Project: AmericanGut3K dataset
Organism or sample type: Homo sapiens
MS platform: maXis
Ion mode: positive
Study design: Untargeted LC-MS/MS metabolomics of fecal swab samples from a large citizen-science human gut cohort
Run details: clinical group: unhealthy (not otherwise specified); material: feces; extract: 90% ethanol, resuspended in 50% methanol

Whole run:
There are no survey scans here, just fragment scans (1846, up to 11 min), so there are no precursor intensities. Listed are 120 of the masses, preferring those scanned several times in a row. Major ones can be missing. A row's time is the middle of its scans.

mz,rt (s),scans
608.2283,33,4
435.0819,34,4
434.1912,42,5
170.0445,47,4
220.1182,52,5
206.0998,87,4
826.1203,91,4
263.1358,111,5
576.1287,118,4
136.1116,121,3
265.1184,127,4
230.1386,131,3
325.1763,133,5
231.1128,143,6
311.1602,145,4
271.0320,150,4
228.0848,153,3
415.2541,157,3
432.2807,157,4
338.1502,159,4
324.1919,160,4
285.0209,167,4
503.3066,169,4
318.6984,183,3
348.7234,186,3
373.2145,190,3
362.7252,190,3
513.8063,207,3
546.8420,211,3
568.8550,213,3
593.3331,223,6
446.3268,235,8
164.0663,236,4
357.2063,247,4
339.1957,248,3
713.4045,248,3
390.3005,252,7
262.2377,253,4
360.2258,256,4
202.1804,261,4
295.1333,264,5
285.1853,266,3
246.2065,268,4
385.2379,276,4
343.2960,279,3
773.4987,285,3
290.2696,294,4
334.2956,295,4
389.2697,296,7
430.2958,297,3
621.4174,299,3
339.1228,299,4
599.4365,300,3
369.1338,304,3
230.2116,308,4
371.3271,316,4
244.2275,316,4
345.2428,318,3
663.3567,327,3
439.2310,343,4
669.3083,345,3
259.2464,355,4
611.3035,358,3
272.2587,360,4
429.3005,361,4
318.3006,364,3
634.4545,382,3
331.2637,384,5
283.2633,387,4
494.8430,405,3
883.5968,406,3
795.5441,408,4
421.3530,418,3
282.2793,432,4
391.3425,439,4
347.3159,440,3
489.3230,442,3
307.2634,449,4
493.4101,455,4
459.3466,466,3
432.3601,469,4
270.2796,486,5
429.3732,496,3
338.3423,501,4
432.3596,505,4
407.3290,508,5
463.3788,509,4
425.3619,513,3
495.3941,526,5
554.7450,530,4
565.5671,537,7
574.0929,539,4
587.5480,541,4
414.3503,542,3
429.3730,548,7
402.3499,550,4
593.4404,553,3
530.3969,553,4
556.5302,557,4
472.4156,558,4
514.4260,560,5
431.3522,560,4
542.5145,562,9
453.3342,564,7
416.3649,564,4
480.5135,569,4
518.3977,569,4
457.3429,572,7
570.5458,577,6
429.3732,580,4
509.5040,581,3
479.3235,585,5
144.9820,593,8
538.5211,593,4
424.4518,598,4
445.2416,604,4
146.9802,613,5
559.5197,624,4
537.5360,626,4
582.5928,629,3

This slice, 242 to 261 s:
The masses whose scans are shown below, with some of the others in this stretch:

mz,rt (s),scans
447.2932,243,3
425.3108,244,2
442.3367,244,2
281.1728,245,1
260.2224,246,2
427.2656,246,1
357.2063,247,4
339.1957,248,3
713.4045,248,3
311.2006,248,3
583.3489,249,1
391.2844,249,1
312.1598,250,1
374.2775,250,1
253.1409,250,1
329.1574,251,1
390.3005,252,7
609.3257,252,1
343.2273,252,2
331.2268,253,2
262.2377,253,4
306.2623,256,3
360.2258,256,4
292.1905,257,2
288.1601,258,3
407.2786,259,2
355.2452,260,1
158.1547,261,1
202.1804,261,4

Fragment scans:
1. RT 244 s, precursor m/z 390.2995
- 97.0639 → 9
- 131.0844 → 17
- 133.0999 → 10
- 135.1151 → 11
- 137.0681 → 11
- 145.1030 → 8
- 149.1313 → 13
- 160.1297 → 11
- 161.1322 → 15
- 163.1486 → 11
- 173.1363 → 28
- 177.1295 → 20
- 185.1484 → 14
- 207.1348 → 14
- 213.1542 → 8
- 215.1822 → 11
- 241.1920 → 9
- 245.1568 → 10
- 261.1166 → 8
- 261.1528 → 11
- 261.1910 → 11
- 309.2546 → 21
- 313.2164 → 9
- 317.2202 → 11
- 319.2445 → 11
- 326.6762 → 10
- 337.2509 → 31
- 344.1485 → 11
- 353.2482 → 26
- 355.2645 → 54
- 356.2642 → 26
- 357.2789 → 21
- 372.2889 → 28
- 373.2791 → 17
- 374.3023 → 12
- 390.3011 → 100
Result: Ion formula C24H40NO3+; adduct and structure open.

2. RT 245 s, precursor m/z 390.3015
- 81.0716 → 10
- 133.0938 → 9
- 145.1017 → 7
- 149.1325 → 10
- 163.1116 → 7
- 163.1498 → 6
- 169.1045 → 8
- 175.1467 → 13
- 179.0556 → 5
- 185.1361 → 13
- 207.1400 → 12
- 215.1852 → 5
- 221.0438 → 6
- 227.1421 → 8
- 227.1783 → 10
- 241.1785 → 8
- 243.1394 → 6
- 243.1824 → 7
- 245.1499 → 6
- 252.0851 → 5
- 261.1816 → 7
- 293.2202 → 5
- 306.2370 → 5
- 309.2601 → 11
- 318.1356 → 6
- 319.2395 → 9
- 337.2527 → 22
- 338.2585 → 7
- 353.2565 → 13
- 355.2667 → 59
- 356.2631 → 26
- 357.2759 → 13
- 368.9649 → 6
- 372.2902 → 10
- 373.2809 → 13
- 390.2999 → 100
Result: Ion formula C24H40NO3+; adduct and structure open. This scan alone may not settle the call.

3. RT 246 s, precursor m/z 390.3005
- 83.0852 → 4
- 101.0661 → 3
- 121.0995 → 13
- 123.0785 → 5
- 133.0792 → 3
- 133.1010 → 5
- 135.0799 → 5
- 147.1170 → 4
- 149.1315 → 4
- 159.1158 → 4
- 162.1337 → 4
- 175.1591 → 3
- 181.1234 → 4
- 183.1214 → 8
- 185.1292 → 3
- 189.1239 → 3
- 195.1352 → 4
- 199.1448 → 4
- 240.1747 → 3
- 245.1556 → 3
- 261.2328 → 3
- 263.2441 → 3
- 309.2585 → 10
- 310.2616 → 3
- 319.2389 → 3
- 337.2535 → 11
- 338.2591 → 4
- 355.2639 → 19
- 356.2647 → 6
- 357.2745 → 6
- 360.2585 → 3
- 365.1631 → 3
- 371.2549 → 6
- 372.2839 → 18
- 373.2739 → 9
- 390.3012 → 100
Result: Ion formula C24H40NO3+; adduct and structure open.

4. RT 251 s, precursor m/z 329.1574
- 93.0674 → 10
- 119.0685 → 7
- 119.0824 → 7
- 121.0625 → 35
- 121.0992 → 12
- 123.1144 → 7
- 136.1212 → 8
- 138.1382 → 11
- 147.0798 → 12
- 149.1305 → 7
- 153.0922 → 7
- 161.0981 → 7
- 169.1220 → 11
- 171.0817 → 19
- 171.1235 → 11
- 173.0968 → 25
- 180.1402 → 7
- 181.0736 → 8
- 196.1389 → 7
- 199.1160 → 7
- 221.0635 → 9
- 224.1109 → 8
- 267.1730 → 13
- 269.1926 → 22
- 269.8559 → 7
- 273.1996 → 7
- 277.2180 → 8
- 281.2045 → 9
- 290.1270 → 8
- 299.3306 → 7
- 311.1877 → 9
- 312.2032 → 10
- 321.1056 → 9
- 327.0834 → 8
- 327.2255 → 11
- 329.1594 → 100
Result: Fragments with one fitting formula: 171.1235 C7H15N4O+, 169.1220 C10H17O2+. No formula scored well. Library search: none.

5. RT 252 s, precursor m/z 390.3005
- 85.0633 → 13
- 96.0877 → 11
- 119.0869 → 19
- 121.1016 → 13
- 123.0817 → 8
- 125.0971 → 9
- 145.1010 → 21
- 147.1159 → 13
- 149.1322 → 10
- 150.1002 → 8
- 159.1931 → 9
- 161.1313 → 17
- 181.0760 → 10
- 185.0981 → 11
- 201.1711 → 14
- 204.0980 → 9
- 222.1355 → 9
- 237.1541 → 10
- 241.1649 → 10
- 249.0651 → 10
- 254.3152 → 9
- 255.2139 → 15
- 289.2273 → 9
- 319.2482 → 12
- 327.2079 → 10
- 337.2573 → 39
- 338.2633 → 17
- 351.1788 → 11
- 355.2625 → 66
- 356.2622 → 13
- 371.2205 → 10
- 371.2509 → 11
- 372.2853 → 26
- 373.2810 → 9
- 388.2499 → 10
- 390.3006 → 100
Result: Ion formula C24H40NO3+; adduct and structure open.

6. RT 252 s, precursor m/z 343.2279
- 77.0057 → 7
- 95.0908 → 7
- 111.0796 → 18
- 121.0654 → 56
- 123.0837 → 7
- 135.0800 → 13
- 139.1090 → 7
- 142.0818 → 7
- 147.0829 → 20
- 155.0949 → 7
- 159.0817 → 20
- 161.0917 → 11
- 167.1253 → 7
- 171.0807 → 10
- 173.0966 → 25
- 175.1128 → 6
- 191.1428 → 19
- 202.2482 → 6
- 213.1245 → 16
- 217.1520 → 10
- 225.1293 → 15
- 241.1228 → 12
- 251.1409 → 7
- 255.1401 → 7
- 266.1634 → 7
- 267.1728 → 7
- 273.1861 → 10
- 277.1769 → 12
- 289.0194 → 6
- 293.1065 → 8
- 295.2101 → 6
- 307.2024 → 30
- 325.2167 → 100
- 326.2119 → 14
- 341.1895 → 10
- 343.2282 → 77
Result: Tentative composition C22H31O3+.
Peaks: 343.2282 = C22H31O3+ (precursor); 325.2167 = C22H29O2+ (H2O lost); 241.1228 = C16H17O2+; 191.1428 = C13H19O+; 173.0966 = C12H13O+; 171.0807 = C12H11O+; 135.0800 = C9H11O+; 121.0654 = C8H9O+; 111.0796 = C7H11O+

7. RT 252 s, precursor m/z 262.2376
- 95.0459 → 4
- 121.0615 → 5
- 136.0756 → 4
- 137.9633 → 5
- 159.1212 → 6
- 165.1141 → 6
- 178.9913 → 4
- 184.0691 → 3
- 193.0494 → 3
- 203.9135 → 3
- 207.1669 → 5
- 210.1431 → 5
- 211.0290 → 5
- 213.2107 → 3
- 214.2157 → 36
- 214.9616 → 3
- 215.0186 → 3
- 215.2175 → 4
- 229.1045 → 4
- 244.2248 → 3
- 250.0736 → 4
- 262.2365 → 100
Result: Tentative composition C14H32NO3+.

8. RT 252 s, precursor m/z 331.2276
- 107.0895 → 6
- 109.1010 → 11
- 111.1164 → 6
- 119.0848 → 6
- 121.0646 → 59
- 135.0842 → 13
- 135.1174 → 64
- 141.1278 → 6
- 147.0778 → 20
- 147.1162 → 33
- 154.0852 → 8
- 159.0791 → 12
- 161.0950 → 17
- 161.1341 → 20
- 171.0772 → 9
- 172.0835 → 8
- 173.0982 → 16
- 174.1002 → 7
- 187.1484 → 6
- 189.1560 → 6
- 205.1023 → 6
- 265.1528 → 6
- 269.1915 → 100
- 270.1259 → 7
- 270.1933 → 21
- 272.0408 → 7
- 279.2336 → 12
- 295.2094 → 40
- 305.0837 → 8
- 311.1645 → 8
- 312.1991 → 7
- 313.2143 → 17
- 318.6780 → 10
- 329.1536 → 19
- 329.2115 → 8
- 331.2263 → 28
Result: Ion formula C21H31O3+; adduct and structure open. This scan alone may not settle the call.

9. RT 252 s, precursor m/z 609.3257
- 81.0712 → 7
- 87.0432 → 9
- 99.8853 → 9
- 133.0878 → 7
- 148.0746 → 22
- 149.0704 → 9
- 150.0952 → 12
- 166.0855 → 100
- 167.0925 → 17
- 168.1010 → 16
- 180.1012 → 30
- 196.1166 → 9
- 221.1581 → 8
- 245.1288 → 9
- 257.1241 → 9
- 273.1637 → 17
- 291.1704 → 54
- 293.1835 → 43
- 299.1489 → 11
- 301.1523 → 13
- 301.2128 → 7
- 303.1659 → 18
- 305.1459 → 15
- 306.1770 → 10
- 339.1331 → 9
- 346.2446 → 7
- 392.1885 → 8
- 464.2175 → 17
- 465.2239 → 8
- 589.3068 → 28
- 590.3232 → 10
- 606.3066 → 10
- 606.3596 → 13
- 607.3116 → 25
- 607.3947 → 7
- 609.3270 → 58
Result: Likely formula C33H44N4O7 ([M+H]+, ion C33H45N4O7+).
Peaks: 609.3270 = C33H45N4O7+ (precursor); 464.2175 = C26H30N3O5+; 339.1331 = C19H19N2O4+; 305.1459 = C11H21N4O6+; 303.1659 = C12H23N4O5+; 301.2128 = C15H29N2O4+; 301.1523 = C14H23NO6+•; 291.1704 = C16H23N2O3+; 273.1637 = C21H21+; 257.1241 = C10H17N4O4+; 245.1288 = C14H17N2O2+; 180.1012 = C10H14NO2+; 168.1010 = C9H14NO2+; 167.0925 = C7H11N4O+; 166.0855 = C9H12NO2+; 149.0704 = C8H9N2O+; 148.0746 = C7H8N4+•; 87.0432 = C4H7O2+

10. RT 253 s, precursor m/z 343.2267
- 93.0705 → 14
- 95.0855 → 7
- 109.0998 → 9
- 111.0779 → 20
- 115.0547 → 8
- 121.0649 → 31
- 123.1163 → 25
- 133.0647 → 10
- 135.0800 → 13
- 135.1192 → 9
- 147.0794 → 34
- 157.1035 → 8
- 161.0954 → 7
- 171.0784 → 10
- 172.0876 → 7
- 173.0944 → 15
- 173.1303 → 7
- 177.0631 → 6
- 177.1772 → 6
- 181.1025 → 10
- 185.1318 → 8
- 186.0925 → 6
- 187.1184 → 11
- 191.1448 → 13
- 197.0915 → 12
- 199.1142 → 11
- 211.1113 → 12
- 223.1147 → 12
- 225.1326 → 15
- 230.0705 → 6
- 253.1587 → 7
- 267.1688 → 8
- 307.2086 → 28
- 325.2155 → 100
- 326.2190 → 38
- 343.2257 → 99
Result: Ion formula C22H31O3+; adduct and structure open. This scan alone may not settle the call.

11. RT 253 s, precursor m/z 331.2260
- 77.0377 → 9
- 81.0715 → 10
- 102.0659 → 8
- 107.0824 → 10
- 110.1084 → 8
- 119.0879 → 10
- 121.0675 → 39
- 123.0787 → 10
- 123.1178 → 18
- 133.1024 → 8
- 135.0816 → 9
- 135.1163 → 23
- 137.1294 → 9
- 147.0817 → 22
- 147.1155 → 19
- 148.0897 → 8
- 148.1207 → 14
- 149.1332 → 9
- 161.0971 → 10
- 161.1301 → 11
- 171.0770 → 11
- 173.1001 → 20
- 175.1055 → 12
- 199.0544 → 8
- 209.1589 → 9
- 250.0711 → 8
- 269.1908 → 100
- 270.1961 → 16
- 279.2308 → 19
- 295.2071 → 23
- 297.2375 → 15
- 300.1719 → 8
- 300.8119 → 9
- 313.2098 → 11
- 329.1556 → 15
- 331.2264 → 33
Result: Tentative composition C21H31O3+.

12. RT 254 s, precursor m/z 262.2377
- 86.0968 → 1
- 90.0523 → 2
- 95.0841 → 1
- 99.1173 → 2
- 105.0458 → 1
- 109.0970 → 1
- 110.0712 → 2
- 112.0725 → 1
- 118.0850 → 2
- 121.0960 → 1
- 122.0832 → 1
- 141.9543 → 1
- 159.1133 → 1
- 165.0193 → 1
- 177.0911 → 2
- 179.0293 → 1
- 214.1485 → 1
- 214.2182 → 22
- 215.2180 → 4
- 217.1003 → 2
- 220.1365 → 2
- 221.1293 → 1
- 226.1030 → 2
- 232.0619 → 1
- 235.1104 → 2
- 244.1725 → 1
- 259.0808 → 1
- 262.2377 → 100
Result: Tentative composition C14H32NO3+. This scan alone may not settle the call.

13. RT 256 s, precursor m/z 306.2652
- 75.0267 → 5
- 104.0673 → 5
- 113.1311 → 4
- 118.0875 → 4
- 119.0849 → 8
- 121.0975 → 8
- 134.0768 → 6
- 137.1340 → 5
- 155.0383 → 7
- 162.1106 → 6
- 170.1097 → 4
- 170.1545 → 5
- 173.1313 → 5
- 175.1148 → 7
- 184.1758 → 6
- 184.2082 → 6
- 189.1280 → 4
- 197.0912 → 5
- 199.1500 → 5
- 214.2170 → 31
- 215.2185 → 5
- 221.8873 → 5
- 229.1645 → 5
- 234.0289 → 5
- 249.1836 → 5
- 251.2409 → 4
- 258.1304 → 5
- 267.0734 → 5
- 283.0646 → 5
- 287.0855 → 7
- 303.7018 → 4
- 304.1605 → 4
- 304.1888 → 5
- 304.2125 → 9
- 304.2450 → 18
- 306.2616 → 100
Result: No formula scored well. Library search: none.

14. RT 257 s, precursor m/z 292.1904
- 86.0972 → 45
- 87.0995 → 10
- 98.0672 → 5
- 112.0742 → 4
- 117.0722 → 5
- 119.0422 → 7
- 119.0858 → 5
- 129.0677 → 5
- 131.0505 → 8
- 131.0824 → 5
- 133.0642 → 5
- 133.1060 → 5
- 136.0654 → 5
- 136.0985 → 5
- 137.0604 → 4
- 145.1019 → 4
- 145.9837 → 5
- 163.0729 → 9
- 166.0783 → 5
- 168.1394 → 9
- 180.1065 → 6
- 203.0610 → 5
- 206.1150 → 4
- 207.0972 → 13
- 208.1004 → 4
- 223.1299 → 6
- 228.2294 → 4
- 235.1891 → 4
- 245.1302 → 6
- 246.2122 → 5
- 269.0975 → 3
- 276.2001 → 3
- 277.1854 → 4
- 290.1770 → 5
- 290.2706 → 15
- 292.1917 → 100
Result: Ion formula C17H26NO3+; adduct and structure open.

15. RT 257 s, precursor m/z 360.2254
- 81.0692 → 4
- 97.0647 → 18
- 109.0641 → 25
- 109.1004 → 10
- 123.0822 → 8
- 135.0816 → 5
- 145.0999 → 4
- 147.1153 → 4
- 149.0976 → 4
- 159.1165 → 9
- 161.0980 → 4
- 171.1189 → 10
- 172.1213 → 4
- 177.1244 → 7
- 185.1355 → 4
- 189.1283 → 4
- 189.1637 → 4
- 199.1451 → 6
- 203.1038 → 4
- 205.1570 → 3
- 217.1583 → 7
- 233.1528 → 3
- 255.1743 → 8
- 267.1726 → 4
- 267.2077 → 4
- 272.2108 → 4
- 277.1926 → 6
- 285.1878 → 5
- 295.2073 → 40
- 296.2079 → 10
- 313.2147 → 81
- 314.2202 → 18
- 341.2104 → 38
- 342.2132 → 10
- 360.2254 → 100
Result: Fragments with one fitting formula: 159.1165 C12H15+, 97.0647 C6H9O+. No formula scored well. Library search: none.

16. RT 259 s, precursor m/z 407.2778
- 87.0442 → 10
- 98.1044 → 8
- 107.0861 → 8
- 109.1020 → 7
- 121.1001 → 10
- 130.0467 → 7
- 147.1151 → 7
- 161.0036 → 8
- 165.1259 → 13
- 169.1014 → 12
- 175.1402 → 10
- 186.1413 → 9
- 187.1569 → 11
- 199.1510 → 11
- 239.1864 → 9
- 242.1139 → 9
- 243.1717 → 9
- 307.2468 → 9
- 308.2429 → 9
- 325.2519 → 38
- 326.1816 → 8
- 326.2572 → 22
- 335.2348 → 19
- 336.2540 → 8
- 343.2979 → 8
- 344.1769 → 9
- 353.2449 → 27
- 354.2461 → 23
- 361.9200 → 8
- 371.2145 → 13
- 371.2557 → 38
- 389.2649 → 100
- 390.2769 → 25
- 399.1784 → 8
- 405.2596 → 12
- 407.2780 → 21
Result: Tentative composition C24H39O5+.

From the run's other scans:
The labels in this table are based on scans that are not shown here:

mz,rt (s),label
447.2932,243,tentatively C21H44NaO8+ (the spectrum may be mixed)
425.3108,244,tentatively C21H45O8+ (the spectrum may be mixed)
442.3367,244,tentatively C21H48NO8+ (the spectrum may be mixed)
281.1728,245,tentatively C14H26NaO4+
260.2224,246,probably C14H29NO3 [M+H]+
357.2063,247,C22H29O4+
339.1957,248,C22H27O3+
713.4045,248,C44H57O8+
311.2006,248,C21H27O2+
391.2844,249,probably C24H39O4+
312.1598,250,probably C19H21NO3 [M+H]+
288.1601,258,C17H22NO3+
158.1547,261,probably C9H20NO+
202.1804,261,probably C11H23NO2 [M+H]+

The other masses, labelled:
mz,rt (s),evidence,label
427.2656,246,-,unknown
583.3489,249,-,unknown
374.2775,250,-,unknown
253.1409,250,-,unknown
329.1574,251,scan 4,unknown
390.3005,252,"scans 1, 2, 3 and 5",probably C24H40NO3+
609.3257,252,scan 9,probably C33H44N4O7 [M+H]+
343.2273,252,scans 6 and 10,tentatively C22H31O3+
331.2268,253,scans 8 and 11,probably C21H31O3+
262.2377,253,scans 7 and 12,tentatively C14H32NO3+
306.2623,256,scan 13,unknown
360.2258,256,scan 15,unknown
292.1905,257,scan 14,probably C17H26NO3+
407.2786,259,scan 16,tentatively C24H39O5+
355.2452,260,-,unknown